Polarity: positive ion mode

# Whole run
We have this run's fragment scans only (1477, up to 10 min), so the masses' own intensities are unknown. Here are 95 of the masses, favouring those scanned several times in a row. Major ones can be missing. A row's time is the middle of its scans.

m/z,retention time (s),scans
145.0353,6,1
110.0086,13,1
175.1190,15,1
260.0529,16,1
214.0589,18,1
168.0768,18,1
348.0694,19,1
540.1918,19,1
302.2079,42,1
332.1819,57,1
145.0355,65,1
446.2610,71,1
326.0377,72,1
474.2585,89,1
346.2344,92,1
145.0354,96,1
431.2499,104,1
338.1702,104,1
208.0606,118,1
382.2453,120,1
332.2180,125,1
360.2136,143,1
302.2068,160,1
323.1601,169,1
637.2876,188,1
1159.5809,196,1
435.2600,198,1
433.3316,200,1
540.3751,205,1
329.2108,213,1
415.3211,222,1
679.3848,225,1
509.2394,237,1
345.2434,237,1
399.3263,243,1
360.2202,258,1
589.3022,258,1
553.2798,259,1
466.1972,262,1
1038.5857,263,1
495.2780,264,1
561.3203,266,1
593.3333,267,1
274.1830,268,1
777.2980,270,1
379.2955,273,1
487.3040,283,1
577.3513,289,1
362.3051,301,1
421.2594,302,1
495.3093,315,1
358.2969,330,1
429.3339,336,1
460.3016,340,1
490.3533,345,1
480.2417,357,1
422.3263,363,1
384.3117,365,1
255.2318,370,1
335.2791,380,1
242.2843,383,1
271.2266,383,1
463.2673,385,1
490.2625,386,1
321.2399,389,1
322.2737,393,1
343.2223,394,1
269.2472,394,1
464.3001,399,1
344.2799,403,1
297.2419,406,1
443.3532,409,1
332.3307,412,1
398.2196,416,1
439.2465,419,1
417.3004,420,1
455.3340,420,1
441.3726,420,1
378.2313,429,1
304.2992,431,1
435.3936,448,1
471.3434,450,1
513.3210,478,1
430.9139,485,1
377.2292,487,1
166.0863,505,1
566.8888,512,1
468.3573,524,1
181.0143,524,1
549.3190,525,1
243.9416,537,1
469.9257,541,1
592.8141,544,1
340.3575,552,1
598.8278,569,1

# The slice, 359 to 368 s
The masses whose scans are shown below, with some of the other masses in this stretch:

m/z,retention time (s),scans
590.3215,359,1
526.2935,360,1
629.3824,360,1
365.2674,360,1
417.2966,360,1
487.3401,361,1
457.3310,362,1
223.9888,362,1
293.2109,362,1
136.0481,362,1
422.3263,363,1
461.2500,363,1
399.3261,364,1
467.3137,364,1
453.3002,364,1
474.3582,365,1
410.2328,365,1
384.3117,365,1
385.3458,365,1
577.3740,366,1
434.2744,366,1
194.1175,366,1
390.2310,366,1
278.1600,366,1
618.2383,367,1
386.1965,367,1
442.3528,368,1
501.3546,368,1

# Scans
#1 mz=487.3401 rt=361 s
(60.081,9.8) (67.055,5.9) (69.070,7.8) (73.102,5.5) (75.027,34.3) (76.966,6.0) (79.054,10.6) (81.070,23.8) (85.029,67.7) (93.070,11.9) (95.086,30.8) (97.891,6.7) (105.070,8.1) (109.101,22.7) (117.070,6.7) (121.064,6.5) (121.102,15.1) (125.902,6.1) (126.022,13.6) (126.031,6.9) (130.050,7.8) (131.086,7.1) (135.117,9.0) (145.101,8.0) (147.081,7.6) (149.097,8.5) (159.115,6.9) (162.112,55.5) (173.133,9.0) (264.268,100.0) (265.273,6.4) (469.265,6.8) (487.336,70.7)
Low-mass fragments fit 173.133 C13H17+, 149.097 C10H13O+, 145.101 C11H13+, 135.117 C10H15+, 131.086 C10H11+, 130.050 C5H8NO3+, 121.102 C9H13+, 117.070 C9H9+, 109.101 C8H13+, 105.070 C8H9+, 95.086 C7H11+, 93.070 C7H9+, 85.029 C4H5O2+, 81.070 C6H9+, 79.054 C6H7+, 69.070 C5H9+, 67.055 C5H7+, 60.081 C3H10N+. Possible markers: 85.029 (the acylcarnitine marker).

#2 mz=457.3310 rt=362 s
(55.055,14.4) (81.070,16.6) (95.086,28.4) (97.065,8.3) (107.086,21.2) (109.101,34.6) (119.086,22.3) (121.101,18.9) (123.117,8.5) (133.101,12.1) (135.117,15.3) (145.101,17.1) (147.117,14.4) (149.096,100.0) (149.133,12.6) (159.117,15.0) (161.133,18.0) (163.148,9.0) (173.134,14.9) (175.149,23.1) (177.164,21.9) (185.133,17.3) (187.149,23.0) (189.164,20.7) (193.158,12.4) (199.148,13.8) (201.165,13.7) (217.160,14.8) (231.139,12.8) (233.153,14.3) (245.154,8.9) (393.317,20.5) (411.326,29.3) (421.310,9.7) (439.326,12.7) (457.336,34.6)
Level 3: related to the [M+H]+ ion of Betulonic acid, C=C(C)C1CCC2(C(=O)O)CCC3(C)C(CCC4C5(C)CCC(=O)C(C)(C)C5CCC43C)C12, with +O -CH2 (+1.9793 Da). 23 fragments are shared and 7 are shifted. Formula C29H44O4, [M+H]+. The scaffold is a hypothesis.
Peaks: 81.070 C6H9+; 95.086 C7H11+; 97.065 C6H9O+; 107.086 C8H11+; 109.101 C8H13+; 119.086 C9H11+; 121.101 C9H13+; 123.117 C9H15+; 133.101 C10H13+; 135.117 C10H15+; 145.101 C11H13+; 147.117 C11H15+; 149.096 C10H13O+; 149.133 C11H17+; 159.117 C12H15+; 161.133 C12H17+; 163.148 C12H19+; 173.134 C13H17+; 175.149 C13H19+; 177.164 C13H21+; 185.133 C14H17+; 187.149 C14H19+; 189.164 C14H21+; 193.158 C13H21O+; 201.165 C15H21+; 217.160 C15H21O+; 233.153 C15H21O2+; 393.317 C28H41O+ (CH2O2 + H2O lost); 411.326 C28H43O2+ (CH2O2 lost); 457.336 C29H45O4+ (precursor)

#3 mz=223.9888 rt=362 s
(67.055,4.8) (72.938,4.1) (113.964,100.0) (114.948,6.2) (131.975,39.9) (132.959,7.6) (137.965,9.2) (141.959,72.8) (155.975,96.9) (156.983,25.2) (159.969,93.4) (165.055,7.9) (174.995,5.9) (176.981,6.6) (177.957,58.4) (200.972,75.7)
Likely inorganic or metal-containing ion.

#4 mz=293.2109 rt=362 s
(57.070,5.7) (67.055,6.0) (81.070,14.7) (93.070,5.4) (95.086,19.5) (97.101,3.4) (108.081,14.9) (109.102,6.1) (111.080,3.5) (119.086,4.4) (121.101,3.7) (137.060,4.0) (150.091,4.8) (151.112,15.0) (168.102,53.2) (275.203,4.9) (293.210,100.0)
Composition C18H29O3+; not identified further.
Peaks: 57.070 C4H9+; 67.055 C5H7+; 81.070 C6H9+; 93.070 C7H9+; 95.086 C7H11+; 97.101 C7H13+; 109.102 C8H13+; 111.080 C7H11O+; 119.086 C9H11+; 121.101 C9H13+; 137.060 C8H9O2+; 151.112 C10H15O+; 293.210 C18H29O3+ (precursor)

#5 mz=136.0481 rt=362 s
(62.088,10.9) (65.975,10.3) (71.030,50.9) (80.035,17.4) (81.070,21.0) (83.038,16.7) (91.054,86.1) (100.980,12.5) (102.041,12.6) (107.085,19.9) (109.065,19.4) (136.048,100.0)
Ion formula probably C4H7N3NaO+. Another ion of the same compound would help confirm this.

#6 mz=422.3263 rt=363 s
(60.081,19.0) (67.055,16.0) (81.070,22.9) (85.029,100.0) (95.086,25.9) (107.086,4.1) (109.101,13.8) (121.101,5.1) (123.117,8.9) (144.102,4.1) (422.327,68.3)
CAR 18:3, C25H43NO4, [M+H]+; acylcarnitine by its class-specific fragments.
Peaks: 60.081 C3H10N+; 67.055 C5H7+; 81.070 C6H9+; 85.029 C4H5O2+; 95.086 C7H11+; 107.086 C8H11+; 109.101 C8H13+; 121.101 C9H13+; 123.117 C9H15+; 144.102 C7H14NO2+; 422.327 C25H44NO4+ (precursor)

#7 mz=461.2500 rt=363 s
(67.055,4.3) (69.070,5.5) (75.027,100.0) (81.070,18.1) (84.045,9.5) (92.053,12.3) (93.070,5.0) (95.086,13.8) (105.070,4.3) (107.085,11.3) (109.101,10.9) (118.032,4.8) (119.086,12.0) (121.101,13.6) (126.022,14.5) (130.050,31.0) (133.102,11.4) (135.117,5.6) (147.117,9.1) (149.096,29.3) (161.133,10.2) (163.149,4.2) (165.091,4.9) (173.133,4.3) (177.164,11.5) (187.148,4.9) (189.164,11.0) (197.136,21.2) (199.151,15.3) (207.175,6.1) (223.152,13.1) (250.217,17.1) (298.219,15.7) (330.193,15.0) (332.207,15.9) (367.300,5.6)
Ion formula probably C22H41N2O4S2+.
Peaks: 67.055 C5H7+; 69.070 C5H9+; 75.027 C3H7S+; 81.070 C6H9+; 84.045 C4H6NO+; 92.053 C3H10NS+; 93.070 C7H9+; 95.086 C7H11+; 105.070 C8H9+; 107.085 C8H11+; 109.101 C8H13+; 118.032 C4H8NOS+; 119.086 C9H11+; 121.101 C9H13+; 126.022 C2H8NO3S+; 130.050 C5H8NO3+; 133.102 C10H13+; 135.117 C10H15+; 147.117 C11H15+; 149.096 C10H13O+; 161.133 C12H17+; 163.149 C12H19+; 165.091 C10H13O2+; 173.133 C13H17+; 177.164 C13H21+; 187.148 C14H19+; 189.164 C14H21+; 197.136 C12H21S+; 199.151 C12H23S+; 207.175 C14H23O+; 223.152 C14H23S+; 250.217 C16H28NO+; 298.219 C17H32NOS+; 330.193 C17H32NOS2+; 332.207 C17H34NOS2+

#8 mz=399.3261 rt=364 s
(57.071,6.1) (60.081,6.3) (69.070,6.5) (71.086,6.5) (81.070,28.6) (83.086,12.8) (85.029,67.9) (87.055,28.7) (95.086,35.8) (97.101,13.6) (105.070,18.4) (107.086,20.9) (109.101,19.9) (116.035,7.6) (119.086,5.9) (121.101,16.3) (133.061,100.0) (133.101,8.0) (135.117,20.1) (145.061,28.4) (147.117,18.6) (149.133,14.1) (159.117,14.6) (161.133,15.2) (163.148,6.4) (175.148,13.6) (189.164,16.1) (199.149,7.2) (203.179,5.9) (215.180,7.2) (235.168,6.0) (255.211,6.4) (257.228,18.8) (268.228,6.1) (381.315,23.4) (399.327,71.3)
Composition C27H43O2+; not identified further. A better scan would help confirm this.
Peaks: 57.071 C4H9+; 69.070 C5H9+; 71.086 C5H11+; 81.070 C6H9+; 83.086 C6H11+; 85.029 C4H5O2+; 95.086 C7H11+; 97.101 C7H13+; 105.070 C8H9+; 107.086 C8H11+; 109.101 C8H13+; 119.086 C9H11+; 121.101 C9H13+; 133.101 C10H13+; 135.117 C10H15+; 147.117 C11H15+; 149.133 C11H17+; 159.117 C12H15+; 161.133 C12H17+; 163.148 C12H19+; 175.148 C13H19+; 189.164 C14H21+; 199.149 C15H19+; 203.179 C15H23+; 215.180 C16H23+; 235.168 C15H23O2+; 255.211 C19H27+; 257.228 C19H29+; 381.315 C27H41O+ (H2O lost); 399.327 C27H43O2+ (precursor)

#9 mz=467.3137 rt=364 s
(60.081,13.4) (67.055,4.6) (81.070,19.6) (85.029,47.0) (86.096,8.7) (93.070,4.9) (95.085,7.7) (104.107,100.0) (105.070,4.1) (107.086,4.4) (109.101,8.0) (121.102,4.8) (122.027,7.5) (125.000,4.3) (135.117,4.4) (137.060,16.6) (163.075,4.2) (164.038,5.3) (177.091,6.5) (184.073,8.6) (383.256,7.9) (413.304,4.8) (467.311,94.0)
Ion formula probably C28H44NaO4+. Another ion of the same compound would help confirm this.

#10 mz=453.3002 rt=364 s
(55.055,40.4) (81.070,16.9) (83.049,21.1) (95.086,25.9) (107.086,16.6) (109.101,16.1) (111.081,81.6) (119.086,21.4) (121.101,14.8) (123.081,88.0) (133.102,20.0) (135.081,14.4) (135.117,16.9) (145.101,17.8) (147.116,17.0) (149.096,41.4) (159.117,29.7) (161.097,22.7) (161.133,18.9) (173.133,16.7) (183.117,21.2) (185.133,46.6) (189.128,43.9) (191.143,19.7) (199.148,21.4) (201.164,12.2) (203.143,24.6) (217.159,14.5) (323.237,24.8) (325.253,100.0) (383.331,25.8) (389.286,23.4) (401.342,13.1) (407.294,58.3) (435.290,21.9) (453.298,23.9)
Likely formula C29H40O4 ([M+H]+, ion C29H41O4+).
Peaks: 55.055 C4H7+; 81.070 C6H9+; 83.049 C5H7O+; 95.086 C7H11+; 107.086 C8H11+; 109.101 C8H13+; 111.081 C7H11O+; 119.086 C9H11+; 121.101 C9H13+; 123.081 C8H11O+; 133.102 C10H13+; 135.081 C9H11O+; 135.117 C10H15+; 145.101 C11H13+; 147.116 C11H15+; 149.096 C10H13O+; 159.117 C12H15+; 161.097 C11H13O+; 161.133 C12H17+; 173.133 C13H17+; 183.117 C14H15+; 185.133 C14H17+; 189.128 C13H17O+; 191.143 C13H19O+; 199.148 C15H19+; 201.164 C15H21+; 203.143 C14H19O+; 217.159 C15H21O+; 323.237 C23H31O+; 325.253 C23H33O+; 389.286 C28H37O+ (CH2O2 + H2O lost); 407.294 C28H39O2+ (CH2O2 lost); 435.290 C29H39O3+ (H2O lost); 453.298 C29H41O4+ (precursor)

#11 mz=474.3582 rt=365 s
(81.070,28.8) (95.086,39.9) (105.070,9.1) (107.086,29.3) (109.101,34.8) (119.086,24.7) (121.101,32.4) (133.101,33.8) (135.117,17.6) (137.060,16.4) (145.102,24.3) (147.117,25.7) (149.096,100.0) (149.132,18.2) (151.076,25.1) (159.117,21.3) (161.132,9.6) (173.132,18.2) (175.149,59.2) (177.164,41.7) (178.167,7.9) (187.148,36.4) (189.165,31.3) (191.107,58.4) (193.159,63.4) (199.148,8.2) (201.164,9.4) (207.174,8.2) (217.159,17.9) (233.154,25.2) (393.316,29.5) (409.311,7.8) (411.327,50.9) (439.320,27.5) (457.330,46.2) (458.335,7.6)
Comes out with scan 2, and together they fit one molecule, C29H44O4, as [M+H]+ there and [M+NH4]+ here. The ion is then C29H48NO4+.
Peaks: 81.070 C6H9+; 95.086 C7H11+; 105.070 C8H9+; 107.086 C8H11+; 109.101 C8H13+; 119.086 C9H11+; 121.101 C9H13+; 133.101 C10H13+; 135.117 C10H15+; 137.060 C8H9O2+; 145.102 C11H13+; 147.117 C11H15+; 149.096 C10H13O+; 149.132 C11H17+; 151.076 C9H11O2+; 159.117 C12H15+; 161.132 C12H17+; 173.132 C13H17+; 175.149 C13H19+; 177.164 C13H21+; 187.148 C14H19+; 189.165 C14H21+; 191.107 C12H15O2+; 193.159 C13H21O+; 199.148 C15H19+; 201.164 C15H21+; 207.174 C14H23O+; 217.159 C15H21O+; 233.154 C15H21O2+; 393.316 C28H41O+; 409.311 C28H41O2+; 411.327 C28H43O2+ (CH5NO2 lost); 439.320 C29H43O3+ (H2O + NH3 lost); 457.330 C29H45O4+ (NH3 lost)

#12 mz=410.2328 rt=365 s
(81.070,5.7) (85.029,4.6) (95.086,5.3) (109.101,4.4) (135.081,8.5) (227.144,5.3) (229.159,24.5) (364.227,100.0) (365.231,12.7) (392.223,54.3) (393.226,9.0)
Likely formula C25H31NO4 ([M+H]+, ion C25H32NO4+).
Peaks: 81.070 C6H9+; 85.029 C4H5O2+; 95.086 C7H11+; 109.101 C8H13+; 135.081 C9H11O+; 227.144 C16H19O+; 229.159 C16H21O+; 364.227 C24H30NO2+ (CH2O2 lost); 392.223 C25H30NO3+ (H2O lost)

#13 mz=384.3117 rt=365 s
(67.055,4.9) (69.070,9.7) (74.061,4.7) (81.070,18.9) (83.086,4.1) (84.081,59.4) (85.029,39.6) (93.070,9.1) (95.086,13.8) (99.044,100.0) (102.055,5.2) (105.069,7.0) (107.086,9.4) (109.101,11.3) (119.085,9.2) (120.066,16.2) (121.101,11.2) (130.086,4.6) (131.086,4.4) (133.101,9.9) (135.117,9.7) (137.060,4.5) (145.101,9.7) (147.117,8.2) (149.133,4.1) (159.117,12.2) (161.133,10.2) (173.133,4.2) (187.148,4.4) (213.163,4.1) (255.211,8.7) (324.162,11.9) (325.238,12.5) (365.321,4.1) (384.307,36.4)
Ion formula probably C22H42NO4+.
Peaks: 67.055 C5H7+; 69.070 C5H9+; 74.061 C3H8NO+; 81.070 C6H9+; 83.086 C6H11+; 84.081 C5H10N+; 85.029 C4H5O2+; 93.070 C7H9+; 95.086 C7H11+; 99.044 C5H7O2+; 102.055 C4H8NO2+; 105.069 C8H9+; 107.086 C8H11+; 109.101 C8H13+; 119.085 C9H11+; 120.066 C4H10NO3+; 121.101 C9H13+; 130.086 C6H12NO2+; 131.086 C10H11+; 133.101 C10H13+; 135.117 C10H15+; 137.060 C8H9O2+; 145.101 C11H13+; 147.117 C11H15+; 149.133 C11H17+; 159.117 C12H15+; 161.133 C12H17+; 173.133 C13H17+; 187.148 C14H19+; 255.211 C19H27+; 325.238 C19H33O4+ (C3H9N lost); 384.307 C22H42NO4+ (precursor)

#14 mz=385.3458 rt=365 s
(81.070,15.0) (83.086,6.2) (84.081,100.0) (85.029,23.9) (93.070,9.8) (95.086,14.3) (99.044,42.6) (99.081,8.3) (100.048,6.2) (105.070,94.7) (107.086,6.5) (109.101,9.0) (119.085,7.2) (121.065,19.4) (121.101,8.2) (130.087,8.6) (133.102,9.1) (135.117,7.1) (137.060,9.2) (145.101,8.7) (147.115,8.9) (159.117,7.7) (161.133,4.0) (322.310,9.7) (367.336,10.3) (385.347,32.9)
Neutral losses: H2O to 367.336. Low-mass fragments fit 159.117 C12H15+, 145.101 C11H13+, 135.117 C10H15+, 133.102 C10H13+, 121.101 C9H13+, 119.085 C9H11+, 109.101 C8H13+, 107.086 C8H11+, 105.070 C8H9+, 95.086 C7H11+, 93.070 C7H9+, 85.029 C4H5O2+, 84.081 C5H10N+, 83.086 C6H11+, 81.070 C6H9+. Possible markers: 84.081 (lysine or pipecolate immonium).

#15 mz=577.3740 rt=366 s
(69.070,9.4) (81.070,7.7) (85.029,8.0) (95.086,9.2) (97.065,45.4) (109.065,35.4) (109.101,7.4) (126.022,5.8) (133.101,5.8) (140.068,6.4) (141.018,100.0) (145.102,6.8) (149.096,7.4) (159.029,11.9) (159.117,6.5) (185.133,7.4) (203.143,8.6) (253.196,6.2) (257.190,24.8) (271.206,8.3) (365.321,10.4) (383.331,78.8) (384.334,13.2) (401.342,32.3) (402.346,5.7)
Likely formula C33H52O8 ([M+H]+, ion C33H53O8+). Class: Steroids and steroid derivatives.
Peaks: 69.070 C5H9+; 81.070 C6H9+; 85.029 C4H5O2+; 95.086 C7H11+; 97.065 C6H9O+; 109.065 C7H9O+; 109.101 C8H13+; 133.101 C10H13+; 141.018 C6H5O4+; 145.102 C11H13+; 149.096 C10H13O+; 159.029 C6H7O5+; 159.117 C12H15+; 185.133 C14H17+; 203.143 C14H19O+; 253.196 C19H25+; 257.190 C18H25O+; 271.206 C19H27O+; 365.321 C27H41+; 383.331 C27H43O+; 401.342 C27H45O2+
Possible structures for C33H52O8 [M+H]+ (probability): CC(C)CCCC(C)C1C(OC2OC(C(=O)O)C(O)C(O)C2O)CC2C3CCC4=CC(=O)CCC4(C)C3CCC21C (in silico), p=5%; CC(CCCC(C)C1CCC2C3CCC4=CC(=O)CCC4(C)C3CCC12C)COC1OC(C(=O)O)C(O)C(O)C1O (in silico), p=3%; CC(C)CCC(OC1OC(C(=O)O)C(O)C(O)C1O)C(C)C1CCC2C3CCC4=CC(=O)CCC4(C)C3CCC12C (in silico), p=3%; other, p=89%

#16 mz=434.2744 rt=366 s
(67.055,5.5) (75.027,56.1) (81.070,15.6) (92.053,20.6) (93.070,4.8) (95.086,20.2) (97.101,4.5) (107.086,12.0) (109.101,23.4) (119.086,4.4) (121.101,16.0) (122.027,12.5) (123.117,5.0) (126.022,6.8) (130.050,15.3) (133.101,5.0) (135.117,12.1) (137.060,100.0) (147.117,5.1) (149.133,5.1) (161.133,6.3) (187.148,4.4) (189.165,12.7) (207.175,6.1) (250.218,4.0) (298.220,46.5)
Ion formula probably C21H40NO8+. The call may need more than this one scan.
Peaks: 67.055 C5H7+; 81.070 C6H9+; 93.070 C7H9+; 95.086 C7H11+; 97.101 C7H13+; 107.086 C8H11+; 109.101 C8H13+; 119.086 C9H11+; 121.101 C9H13+; 123.117 C9H15+; 133.101 C10H13+; 135.117 C10H15+; 137.060 C8H9O2+; 147.117 C11H15+; 149.133 C11H17+; 161.133 C12H17+; 187.148 C14H19+; 189.165 C14H21+; 207.175 C14H23O+; 250.218 C16H28NO+

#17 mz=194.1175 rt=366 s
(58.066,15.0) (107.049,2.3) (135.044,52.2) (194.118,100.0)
[M]+ of C11H16NO2; best candidate, uncertain: (4-carboxyphenyl)methyl-trimethylazanium, C[N+](C)(C)Cc1ccc(C(=O)O)cc1.
Peaks: 58.066 C3H8N+; 107.049 C7H7O+ (C4H9NO lost); 135.044 C8H7O2+ (C3H9N lost); 194.118 C11H16NO2+ (precursor)
Possible structures for C11H16NO2 [M]+ (probability): (4-carboxyphenyl)methyl-trimethylazanium, C[N+](C)(C)Cc1ccc(C(=O)O)cc1, p=58%; (3-carboxyphenyl)methyl-trimethylazanium, C[N+](C)(C)Cc1cccc(C(=O)O)c1, p=6%; other, p=36%

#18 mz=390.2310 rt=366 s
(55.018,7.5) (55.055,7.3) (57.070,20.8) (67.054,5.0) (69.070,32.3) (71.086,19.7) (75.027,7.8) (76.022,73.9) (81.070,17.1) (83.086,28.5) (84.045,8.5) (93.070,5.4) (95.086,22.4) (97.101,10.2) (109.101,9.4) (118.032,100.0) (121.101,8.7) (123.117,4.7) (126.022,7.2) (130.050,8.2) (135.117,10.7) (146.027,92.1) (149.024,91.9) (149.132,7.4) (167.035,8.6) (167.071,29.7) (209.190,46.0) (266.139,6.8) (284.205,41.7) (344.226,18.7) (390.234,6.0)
Likely formula C19H35NO5S ([M+H]+, ion C19H36NO5S+). Class: Carboxylic acids and derivatives.
Peaks: 55.018 C3H3O+; 55.055 C4H7+; 57.070 C4H9+; 67.054 C5H7+; 69.070 C5H9+; 71.086 C5H11+; 75.027 C3H7S+; 76.022 C2H6NS+; 81.070 C6H9+; 83.086 C6H11+; 84.045 C4H6NO+; 93.070 C7H9+; 95.086 C7H11+; 97.101 C7H13+; 109.101 C8H13+; 118.032 C4H8NOS+; 121.101 C9H13+; 123.117 C9H15+; 126.022 C2H8NO3S+; 130.050 C5H8NO3+; 135.117 C10H15+; 146.027 C5H8NO2S+; 149.024 C8H5O3+; 149.132 C11H17+; 167.035 C8H7O4+; 167.071 C9H11O3+; 209.190 C14H25O+; 284.205 C16H30NOS+; 344.226 C18H34NO3S+ (CH2O2 lost); 390.234 C19H36NO5S+ (precursor)
Possible structures for C19H35NO5S [M+H]+ (probability): CCCCCCCCCCCC(CC(=O)O)SCC(NC(C)=O)C(=O)O (in silico), p=11%; CCCCCCCCC(C)C(SCC(NC(C)=O)C(=O)O)C(C)C(=O)O (in silico), p=3%; CCCCCCCCCCCC(O)CC(=O)SCC(NC(C)=O)C(=O)O (in silico), p=3%; other, p=83%

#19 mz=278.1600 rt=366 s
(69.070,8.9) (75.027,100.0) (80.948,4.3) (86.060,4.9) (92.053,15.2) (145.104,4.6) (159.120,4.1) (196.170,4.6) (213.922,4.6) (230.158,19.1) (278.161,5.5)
Ion formula probably C12H24NO6+. The call may need more than this one scan. Much of the strong signal is not assigned to this ion.

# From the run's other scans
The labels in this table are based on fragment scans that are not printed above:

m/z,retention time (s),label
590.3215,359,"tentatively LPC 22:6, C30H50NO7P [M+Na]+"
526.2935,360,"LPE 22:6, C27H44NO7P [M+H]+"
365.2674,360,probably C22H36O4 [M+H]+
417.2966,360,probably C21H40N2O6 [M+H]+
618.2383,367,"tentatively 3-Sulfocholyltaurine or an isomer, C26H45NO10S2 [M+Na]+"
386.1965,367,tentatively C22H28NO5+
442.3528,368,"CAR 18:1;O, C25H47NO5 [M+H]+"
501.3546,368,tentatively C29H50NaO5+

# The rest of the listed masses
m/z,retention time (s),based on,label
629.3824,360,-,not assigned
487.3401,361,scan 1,not assigned
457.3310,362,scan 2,probably C29H44O4 [M+H]+
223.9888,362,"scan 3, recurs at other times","probably an inorganic or metal-containing ion (perhaps background, or a peak's tail)"
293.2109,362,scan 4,C18H29O3+
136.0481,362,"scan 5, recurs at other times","tentatively C4H7N3NaO+ (perhaps background, or a peak's tail)"
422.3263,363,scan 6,"CAR 18:3, C25H43NO4 [M+H]+"
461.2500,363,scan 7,tentatively C22H41N2O4S2+
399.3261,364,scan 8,probably C27H43O2+
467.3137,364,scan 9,tentatively C28H44NaO4+
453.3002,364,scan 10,probably C29H40O4 [M+H]+
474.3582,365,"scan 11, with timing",probably [M+NH4]+ of the molecule that gives 457.3310 (C29H44O4)
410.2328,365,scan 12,probably C25H31NO4 [M+H]+
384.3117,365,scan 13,tentatively C22H42NO4+
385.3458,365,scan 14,not assigned
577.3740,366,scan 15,probably C33H52O8 [M+H]+
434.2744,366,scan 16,tentatively C21H40NO8+
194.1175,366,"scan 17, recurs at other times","tentatively (4-carboxyphenyl)methyl-trimethylazanium, C11H16NO2 [M]+, usually a lab contaminant (perhaps background, or a peak's tail)"
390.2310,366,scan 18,probably C19H35NO5S [M+H]+
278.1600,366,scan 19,tentatively C12H24NO6+ (the spectrum may be mixed)

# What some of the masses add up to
- At 362 s, 2 masses probably come from one molecule, C29H44O4: 457.3310 [M+H]+ and 474.3582 [M+NH4]+.